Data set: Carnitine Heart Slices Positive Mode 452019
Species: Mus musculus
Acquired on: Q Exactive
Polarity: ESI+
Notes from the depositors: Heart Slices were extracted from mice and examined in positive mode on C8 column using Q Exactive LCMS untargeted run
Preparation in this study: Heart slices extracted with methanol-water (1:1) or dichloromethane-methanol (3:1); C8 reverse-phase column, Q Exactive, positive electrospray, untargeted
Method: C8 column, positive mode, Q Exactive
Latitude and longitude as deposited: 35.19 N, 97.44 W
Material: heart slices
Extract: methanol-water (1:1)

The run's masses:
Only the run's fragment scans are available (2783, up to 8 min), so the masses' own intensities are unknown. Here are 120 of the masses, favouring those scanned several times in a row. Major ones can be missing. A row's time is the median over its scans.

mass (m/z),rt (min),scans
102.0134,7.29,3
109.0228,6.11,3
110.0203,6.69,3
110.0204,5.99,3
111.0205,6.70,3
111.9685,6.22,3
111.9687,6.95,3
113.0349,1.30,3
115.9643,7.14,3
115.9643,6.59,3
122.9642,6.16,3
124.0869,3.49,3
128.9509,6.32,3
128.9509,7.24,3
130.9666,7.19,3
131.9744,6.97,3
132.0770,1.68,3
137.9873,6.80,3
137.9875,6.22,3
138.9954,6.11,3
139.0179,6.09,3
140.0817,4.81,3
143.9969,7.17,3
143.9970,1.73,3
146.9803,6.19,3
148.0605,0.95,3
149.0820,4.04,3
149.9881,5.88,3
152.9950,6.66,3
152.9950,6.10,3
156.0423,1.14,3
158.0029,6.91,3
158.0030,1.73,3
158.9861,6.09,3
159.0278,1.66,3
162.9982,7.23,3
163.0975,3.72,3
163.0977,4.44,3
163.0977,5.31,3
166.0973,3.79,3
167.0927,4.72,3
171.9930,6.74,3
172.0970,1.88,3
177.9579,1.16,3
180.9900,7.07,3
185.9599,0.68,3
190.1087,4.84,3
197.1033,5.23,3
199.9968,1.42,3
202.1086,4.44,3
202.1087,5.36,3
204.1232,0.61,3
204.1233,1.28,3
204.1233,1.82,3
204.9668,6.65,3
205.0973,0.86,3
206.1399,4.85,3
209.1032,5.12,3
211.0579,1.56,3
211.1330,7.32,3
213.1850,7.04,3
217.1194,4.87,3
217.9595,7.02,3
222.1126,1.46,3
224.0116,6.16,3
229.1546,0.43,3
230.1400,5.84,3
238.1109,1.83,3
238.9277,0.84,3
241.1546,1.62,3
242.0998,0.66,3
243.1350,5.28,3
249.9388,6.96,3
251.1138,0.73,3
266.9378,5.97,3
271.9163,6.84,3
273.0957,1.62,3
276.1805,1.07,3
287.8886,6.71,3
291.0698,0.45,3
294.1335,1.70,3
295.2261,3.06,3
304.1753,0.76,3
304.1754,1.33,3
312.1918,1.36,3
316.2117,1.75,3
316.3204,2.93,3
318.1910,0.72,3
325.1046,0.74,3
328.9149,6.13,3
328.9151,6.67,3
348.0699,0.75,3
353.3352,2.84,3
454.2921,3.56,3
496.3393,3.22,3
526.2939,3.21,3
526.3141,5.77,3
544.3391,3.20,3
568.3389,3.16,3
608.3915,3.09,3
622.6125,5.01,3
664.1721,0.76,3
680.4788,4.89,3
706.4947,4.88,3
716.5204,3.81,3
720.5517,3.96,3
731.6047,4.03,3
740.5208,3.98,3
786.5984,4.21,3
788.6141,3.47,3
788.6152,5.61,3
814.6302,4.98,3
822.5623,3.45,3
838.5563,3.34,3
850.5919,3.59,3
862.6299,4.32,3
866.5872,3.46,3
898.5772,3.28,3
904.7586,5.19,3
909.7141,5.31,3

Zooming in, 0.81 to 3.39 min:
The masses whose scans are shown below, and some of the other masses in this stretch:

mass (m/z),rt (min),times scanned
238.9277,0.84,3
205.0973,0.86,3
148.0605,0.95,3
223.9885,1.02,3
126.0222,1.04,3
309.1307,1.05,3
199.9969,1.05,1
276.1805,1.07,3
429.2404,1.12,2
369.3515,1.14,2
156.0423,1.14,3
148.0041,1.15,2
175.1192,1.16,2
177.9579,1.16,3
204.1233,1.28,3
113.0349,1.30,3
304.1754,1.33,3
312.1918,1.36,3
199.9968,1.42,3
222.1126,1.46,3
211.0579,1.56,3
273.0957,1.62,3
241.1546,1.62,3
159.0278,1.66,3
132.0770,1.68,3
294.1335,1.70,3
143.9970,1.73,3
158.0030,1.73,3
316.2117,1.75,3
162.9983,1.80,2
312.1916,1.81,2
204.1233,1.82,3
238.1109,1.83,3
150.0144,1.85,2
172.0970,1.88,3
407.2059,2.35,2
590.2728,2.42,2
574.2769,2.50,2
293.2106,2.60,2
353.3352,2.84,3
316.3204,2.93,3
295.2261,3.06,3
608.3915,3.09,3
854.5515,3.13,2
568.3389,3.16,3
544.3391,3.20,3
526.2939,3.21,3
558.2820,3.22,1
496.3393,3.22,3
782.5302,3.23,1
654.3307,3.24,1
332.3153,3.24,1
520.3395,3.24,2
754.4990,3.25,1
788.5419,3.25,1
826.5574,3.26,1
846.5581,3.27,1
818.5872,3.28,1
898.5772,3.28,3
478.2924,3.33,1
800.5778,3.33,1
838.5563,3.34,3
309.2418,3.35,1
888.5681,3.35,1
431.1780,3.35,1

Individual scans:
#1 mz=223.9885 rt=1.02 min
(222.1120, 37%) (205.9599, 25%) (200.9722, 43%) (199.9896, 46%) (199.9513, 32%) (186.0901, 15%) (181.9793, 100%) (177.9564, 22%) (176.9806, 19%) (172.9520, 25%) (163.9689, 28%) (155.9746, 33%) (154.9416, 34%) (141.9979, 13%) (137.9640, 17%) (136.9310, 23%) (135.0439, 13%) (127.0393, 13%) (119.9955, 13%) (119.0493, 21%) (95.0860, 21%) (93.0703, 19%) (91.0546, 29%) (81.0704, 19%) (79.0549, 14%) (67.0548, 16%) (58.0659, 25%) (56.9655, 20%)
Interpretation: Likely inorganic or metal-containing ion. A better scan would help confirm this. (p = 0.78)

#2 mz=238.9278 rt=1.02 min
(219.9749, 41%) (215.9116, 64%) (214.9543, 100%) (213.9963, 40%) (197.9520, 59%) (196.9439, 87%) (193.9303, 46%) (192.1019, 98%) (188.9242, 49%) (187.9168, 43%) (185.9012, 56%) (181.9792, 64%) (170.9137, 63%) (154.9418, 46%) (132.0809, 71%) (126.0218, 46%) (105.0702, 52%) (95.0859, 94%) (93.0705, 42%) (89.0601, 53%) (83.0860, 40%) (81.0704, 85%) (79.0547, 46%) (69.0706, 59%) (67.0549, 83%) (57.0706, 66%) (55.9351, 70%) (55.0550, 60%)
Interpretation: Likely inorganic or metal-containing ion. A better scan would help confirm this. (p = 0.78)

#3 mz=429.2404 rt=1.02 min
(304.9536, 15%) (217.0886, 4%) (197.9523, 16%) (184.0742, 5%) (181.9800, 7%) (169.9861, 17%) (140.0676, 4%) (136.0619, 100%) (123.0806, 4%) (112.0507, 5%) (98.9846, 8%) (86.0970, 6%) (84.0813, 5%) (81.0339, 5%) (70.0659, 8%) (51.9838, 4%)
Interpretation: Small ions: 86.0970 C5H12N+, 84.0813 C5H10N+, 70.0659 C4H8N+. Formula: undetermined. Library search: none.

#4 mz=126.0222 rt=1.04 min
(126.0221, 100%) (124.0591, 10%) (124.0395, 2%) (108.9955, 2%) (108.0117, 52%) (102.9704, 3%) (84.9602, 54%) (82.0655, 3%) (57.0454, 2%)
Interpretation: Ion formula C2H8NO3S+; adduct and structure open.

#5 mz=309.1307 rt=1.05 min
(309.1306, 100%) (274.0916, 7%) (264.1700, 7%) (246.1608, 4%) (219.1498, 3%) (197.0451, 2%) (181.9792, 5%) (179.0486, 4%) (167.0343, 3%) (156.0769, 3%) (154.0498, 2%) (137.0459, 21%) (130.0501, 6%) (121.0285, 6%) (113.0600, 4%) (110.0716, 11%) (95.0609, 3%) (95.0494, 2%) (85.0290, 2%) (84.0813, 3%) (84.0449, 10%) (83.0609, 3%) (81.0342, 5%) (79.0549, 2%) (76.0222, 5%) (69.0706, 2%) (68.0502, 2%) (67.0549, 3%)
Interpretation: Ion formula probably C11H21N2O8+. A better scan would help confirm this. (p = 0.68).
Assigned peaks:
  67.0549 C5H7+
  68.0502 C4H6N+
  69.0706 C5H9+
  79.0549 C6H7+
  81.0342 C5H5O+
  83.0609 C4H7N2+
  84.0449 C4H6NO+
  84.0813 C5H10N+
  85.0290 C4H5O2+
  95.0494 C6H7O+
  95.0609 C5H7N2+
  113.0600 C6H9O2+
  121.0285 C7H5O2+
  130.0501 C5H8NO3+
  137.0459 C4H9O5+
  154.0498 C7H8NO3+
  167.0343 C8H7O4+
  197.0451 C9H9O5+
  274.0916 C11H16NO7+ (H2O + NH3 lost)
  309.1306 precursor
Ranked candidates:
  5-N-Acetyl-2-deoxy-2,3-didehydro-neuraminic acid, CC(=O)NC1C(O)C=C(C(=O)O)OC1C(O)C(O)CO as [M+NH4]+: 6%
  CC(=O)NC1C(O)CC(O)(C(=O)O)OC1C(O)C(O)CN as [M+H]+: 5%
  not listed: 89%

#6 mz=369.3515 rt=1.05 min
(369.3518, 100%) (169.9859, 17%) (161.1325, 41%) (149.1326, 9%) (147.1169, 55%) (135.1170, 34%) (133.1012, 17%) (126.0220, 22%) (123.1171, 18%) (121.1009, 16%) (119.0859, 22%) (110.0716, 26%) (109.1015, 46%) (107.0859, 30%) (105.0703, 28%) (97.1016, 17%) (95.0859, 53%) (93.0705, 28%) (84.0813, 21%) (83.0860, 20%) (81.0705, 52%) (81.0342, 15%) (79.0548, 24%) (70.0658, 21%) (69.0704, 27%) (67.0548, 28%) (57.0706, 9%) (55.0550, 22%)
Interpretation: Small ions: 161.1325 C12H17+, 149.1326 C11H17+, 147.1169 C11H15+, 135.1170 C10H15+, 133.1012 C10H13+, 123.1171 C9H15+, 121.1009 C9H13+, 119.0859 C9H11+, 110.0716 C5H8N3+, 109.1015 C8H13+, 107.0859 C8H11+, 105.0703 C8H9+, 97.1016 C7H13+, 95.0859 C7H11+, 93.0705 C7H9+, 84.0813 C5H10N+, 83.0860 C6H11+, 81.0705 C6H9+, 81.0342 C5H5O+, 79.0548 C6H7+, 70.0658 C4H8N+, 69.0704 C5H9+, 67.0548 C5H7+, 57.0706 C4H9+, 55.0550 C4H7+. Often a marker: 110.0716 (histidine immonium), 84.0813 (lysine or pipecolate immonium), 70.0658 (proline immonium); isomers are possible. Formula: undetermined. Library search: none.

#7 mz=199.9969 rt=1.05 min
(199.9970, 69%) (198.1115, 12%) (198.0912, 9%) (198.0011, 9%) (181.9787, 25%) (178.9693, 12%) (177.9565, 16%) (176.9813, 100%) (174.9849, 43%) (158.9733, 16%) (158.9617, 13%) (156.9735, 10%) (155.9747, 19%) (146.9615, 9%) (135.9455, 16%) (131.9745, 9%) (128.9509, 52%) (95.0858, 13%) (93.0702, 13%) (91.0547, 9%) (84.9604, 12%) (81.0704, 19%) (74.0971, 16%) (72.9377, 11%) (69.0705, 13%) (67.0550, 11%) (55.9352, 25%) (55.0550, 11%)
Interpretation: Likely inorganic or metal-containing ion. (p = 0.80)

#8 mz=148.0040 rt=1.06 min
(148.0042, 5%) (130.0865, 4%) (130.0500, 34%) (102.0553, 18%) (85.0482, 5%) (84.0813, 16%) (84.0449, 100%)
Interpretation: Ion formula probably C2H7NNaO3S+. The call may need more than this one scan. Much of the strong signal is not assigned to this ion.

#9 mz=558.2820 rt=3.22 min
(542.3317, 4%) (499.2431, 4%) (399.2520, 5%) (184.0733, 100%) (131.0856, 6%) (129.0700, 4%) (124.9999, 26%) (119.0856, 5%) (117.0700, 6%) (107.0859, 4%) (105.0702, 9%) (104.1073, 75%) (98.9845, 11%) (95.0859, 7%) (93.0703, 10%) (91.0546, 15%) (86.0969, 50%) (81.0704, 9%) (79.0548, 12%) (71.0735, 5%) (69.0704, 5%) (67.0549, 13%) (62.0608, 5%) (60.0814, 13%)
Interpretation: Small ions: 131.0856 C10H11+, 117.0700 C9H9+, 105.0702 C8H9+, 104.1073 C5H14NO+, 95.0859 C7H11+, 93.0703 C7H9+, 91.0546 C7H7+, 86.0969 C5H12N+, 81.0704 C6H9+, 79.0548 C6H7+, 67.0549 C5H7+, 62.0608 C2H8NO+, 60.0814 C3H10N+. Often a marker: 104.1073 (choline); isomers are possible. Formula: undetermined. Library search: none.

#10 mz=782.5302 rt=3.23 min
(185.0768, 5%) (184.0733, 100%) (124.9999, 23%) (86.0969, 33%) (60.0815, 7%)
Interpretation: Ion formula probably C43H77NO9P+.
Assigned peaks:
  60.0815 C3H10N+
  86.0969 C5H12N+
  124.9999 C2H6O4P+
  184.0733 C5H15NO4P+

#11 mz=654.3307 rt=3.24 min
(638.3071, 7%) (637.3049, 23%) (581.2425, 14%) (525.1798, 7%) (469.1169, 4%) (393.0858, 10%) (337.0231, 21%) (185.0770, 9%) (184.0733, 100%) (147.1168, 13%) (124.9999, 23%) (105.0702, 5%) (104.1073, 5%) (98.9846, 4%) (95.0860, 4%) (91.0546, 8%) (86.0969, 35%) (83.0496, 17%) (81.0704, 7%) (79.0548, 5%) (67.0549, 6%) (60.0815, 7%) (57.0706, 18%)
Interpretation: Ion formula probably C33H54NO8P2+. The call may need more than this one scan. (p = 0.63).
Assigned peaks:
  57.0706 C4H9+
  67.0549 C5H7+
  79.0548 C6H7+
  81.0704 C6H9+
  83.0496 C5H7O+
  91.0546 C7H7+
  95.0860 C7H11+
  98.9846 H4O4P+
  105.0702 C8H9+
  124.9999 C2H6O4P+
  147.1168 C11H15+
  184.0733 C5H15NO4P+
  393.0858 C15H23O8P2+
  469.1169 C21H27O8P2+
  525.1798 C25H35O8P2+
  581.2425 C29H43O8P2+ (C4H11N lost)
  637.3049 C33H51O8P2+ (NH3 lost)

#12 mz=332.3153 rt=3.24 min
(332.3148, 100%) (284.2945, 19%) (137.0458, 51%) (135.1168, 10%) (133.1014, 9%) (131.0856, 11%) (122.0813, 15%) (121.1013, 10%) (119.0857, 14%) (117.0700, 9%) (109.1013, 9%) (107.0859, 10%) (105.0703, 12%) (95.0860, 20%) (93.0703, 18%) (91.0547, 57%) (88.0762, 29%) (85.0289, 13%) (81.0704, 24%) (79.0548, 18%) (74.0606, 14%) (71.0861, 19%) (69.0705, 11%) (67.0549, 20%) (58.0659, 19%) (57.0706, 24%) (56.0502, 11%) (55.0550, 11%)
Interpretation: Small ions: 131.0856 C10H11+, 122.0813 C4H12NO3+, 121.1013 C9H13+, 119.0857 C9H11+, 117.0700 C9H9+, 109.1013 C8H13+, 107.0859 C8H11+, 105.0703 C8H9+, 95.0860 C7H11+, 93.0703 C7H9+, 91.0547 C7H7+, 88.0762 C4H10NO+, 85.0289 C4H5O2+, 81.0704 C6H9+, 79.0548 C6H7+, 74.0606 C3H8NO+, 71.0861 C5H11+, 69.0705 C5H9+, 67.0549 C5H7+, 58.0659 C3H8N+, 57.0706 C4H9+, 56.0502 C3H6N+, 55.0550 C4H7+. Often a marker: 91.0547 (benzyl or tropylium); isomers are possible. Formula: undetermined. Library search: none.

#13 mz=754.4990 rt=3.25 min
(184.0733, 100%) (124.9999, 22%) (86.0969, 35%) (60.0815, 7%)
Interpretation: Small ions: 86.0969 C5H12N+, 60.0815 C3H10N+. Tentative formulas, best first: C41H73NO9P+ 0.47. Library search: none.

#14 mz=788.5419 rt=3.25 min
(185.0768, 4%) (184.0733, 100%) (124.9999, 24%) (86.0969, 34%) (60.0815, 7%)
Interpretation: Probably PS 36:2, C42H78NO10P, as [M+H]+. (p = 0.84).
Assigned peaks:
  60.0815 C3H10N+
  86.0969 C5H12N+
  124.9999 C2H6O4P+
  184.0733 C5H15NO4P+

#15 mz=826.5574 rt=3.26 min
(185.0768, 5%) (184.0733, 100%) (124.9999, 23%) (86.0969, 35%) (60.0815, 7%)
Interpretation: Small ions: 86.0969 C5H12N+, 60.0815 C3H10N+. Formula: undetermined. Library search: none.

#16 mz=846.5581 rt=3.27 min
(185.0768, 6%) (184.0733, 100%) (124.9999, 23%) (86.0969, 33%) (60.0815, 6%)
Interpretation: A weak lead: PC 40:7;O2, C48H82NO10P, [M+H-H2O]+. (p = 0.67).
Assigned peaks:
  60.0815 C3H10N+
  86.0969 C5H12N+
  124.9999 C2H6O4P+
  184.0733 C5H15NO4P+

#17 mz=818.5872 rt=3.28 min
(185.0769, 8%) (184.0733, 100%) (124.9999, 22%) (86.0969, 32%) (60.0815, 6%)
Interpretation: A weak lead: PC 36:2;O2, C44H84NO10P, [M+H]+. (p = 0.68).
Assigned peaks:
  60.0815 C3H10N+
  86.0969 C5H12N+
  124.9999 C2H6O4P+
  184.0733 C5H15NO4P+

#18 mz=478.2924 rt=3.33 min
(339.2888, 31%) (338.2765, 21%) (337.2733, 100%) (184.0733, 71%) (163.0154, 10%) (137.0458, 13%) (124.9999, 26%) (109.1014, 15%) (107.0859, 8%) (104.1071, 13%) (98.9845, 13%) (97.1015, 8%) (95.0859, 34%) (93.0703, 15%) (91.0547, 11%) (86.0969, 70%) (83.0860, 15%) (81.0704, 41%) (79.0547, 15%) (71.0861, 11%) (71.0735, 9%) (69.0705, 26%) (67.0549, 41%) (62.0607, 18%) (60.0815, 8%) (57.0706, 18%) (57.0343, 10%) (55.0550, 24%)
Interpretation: Ion formula C23H45NO7P+; adduct and structure open. A better scan would help confirm this. (p = 0.95).
Assigned peaks:
  55.0550 C4H7+
  57.0343 C3H5O+
  57.0706 C4H9+
  60.0815 C3H10N+
  62.0607 C2H8NO+
  67.0549 C5H7+
  69.0705 C5H9+
  71.0861 C5H11+
  79.0547 C6H7+
  81.0704 C6H9+
  83.0860 C6H11+
  86.0969 C5H12N+
  91.0547 C7H7+
  93.0703 C7H9+
  95.0859 C7H11+
  97.1015 C7H13+
  98.9845 H4O4P+
  104.1071 C5H14NO+
  107.0859 C8H11+
  109.1014 C8H13+
  124.9999 C2H6O4P+
  163.0154 C5H8O4P+
  184.0733 C5H15NO4P+
  337.2733 C21H37O3+
  339.2888 C21H39O3+

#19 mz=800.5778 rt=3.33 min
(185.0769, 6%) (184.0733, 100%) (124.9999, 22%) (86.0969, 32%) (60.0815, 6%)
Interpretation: Appears at about the same time as scan 17, and the two masses fit one molecule, C44H84NO10P, as [M+H]+ there and [M+H-H2O]+ here. So this ion is probably C44H83NO9P+.
Assigned peaks:
  60.0815 C3H10N+
  86.0969 C5H12N+
  124.9999 C2H6O4P+
  184.0733 C5H15NO4P+

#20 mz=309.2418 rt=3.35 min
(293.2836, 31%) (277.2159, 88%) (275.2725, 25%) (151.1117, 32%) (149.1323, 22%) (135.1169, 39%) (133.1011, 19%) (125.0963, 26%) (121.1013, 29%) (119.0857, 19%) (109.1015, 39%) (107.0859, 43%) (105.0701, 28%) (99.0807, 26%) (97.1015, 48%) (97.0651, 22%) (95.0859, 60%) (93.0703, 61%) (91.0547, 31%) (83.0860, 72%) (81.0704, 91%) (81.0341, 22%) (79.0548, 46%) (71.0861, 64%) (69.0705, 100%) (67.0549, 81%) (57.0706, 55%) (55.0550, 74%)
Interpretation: A weak lead: FA 18:3;O methyl ester, C19H32O3, [M+H]+. (p = 0.62).
Assigned peaks:
  55.0550 C4H7+
  57.0706 C4H9+
  67.0549 C5H7+
  69.0705 C5H9+
  71.0861 C5H11+
  79.0548 C6H7+
  81.0341 C5H5O+
  81.0704 C6H9+
  83.0860 C6H11+
  91.0547 C7H7+
  93.0703 C7H9+
  95.0859 C7H11+
  97.0651 C6H9O+
  97.1015 C7H13+
  99.0807 C6H11O+
  105.0701 C8H9+
  107.0859 C8H11+
  109.1015 C8H13+
  119.0857 C9H11+
  121.1013 C9H13+
  125.0963 C8H13O+
  133.1011 C10H13+
  135.1169 C10H15+
  149.1323 C11H17+
  151.1117 C10H15O+
  277.2159 C18H29O2+ (CH4O lost)

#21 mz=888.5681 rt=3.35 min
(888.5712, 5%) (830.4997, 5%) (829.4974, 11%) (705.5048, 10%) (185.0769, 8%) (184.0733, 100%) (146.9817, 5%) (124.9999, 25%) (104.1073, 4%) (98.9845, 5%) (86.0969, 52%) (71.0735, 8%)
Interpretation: Ion formula probably C48H84NNaO10P+. Another ion of the same compound would help confirm this. (p = 0.71).
Assigned peaks:
  86.0969 C5H12N+
  104.1073 C5H14NO+
  146.9817 C2H5NaO4P+
  829.4974 C45H75NaO10P+ (C3H9N lost)
  888.5712 precursor

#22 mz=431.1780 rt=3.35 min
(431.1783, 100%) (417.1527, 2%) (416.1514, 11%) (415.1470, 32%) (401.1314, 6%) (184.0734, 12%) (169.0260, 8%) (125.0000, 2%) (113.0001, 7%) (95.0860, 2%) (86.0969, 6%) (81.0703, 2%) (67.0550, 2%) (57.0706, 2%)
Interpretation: Small ions: 95.0860 C7H11+, 86.0969 C5H12N+, 81.0703 C6H9+, 57.0706 C4H9+. Formula: undetermined. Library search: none.

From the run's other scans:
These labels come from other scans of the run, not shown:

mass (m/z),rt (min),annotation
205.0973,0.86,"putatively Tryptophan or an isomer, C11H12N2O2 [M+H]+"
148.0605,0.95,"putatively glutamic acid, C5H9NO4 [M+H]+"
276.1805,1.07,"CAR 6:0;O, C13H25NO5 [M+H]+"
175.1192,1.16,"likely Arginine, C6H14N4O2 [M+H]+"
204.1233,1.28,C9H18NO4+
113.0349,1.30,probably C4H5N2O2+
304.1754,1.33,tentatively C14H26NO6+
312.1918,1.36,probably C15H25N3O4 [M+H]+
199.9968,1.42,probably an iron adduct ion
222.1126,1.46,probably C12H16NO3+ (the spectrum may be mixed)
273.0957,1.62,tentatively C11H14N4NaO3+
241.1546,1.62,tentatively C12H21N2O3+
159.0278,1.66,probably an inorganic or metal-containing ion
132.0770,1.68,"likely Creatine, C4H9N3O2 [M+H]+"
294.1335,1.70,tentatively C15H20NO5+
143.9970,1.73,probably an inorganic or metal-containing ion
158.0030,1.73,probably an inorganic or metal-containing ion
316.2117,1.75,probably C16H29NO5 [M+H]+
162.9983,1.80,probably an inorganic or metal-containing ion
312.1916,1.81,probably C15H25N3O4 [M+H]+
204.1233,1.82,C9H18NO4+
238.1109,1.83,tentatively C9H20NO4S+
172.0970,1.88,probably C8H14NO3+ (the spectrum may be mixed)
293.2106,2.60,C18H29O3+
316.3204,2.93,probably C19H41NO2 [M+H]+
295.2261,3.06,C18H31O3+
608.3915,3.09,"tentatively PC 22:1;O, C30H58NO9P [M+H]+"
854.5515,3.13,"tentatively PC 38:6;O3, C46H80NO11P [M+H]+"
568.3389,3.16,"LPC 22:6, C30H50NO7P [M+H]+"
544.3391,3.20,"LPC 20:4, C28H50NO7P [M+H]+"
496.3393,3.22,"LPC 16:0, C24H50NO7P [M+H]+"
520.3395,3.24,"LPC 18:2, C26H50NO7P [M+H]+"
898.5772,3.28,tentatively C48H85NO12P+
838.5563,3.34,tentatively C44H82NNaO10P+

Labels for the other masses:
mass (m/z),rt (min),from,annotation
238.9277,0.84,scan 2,probably an inorganic or metal-containing ion
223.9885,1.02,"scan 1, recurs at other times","probably an inorganic or metal-containing ion (perhaps background, or a peak's tail)"
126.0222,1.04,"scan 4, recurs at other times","probably C2H8NO3S+ (perhaps background, or a peak's tail)"
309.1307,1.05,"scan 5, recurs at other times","tentatively C11H21N2O8+ (perhaps background, or a peak's tail)"
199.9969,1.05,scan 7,probably an inorganic or metal-containing ion
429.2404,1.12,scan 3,unknown
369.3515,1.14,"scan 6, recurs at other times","unknown (perhaps background, or a peak's tail)"
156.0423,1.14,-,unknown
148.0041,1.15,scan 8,tentatively C2H7NNaO3S+ (the spectrum may be mixed)
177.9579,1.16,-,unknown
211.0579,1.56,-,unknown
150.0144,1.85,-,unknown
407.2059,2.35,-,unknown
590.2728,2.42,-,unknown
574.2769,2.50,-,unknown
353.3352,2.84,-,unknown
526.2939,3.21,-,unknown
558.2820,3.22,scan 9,unknown
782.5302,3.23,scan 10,tentatively C43H77NO9P+
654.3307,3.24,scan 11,tentatively C33H54NO8P2+
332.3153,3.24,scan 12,unknown
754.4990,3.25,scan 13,unknown
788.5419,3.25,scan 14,"likely PS 36:2, C42H78NO10P [M+H]+"
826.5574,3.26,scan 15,unknown
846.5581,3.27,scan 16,"tentatively PC 40:7;O2, C48H82NO10P [M+H-H2O]+"
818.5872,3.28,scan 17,"tentatively PC 36:2;O2, C44H84NO10P [M+H]+"
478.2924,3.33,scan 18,probably C23H45NO7P+
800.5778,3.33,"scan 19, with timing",probably [M+H-H2O]+ of the molecule that gives 818.5872 (tentatively PC 36:2;O2)
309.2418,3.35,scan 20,"tentatively FA 18:3;O methyl ester, C19H32O3 [M+H]+"
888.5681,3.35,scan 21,tentatively C48H84NNaO10P+
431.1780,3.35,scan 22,unknown

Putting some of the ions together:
- At 3.28 min, 2 masses probably come from one molecule, tentatively PC 36:2;O2 (C44H84NO10P): 818.5872 [M+H]+ and 800.5778 [M+H-H2O]+.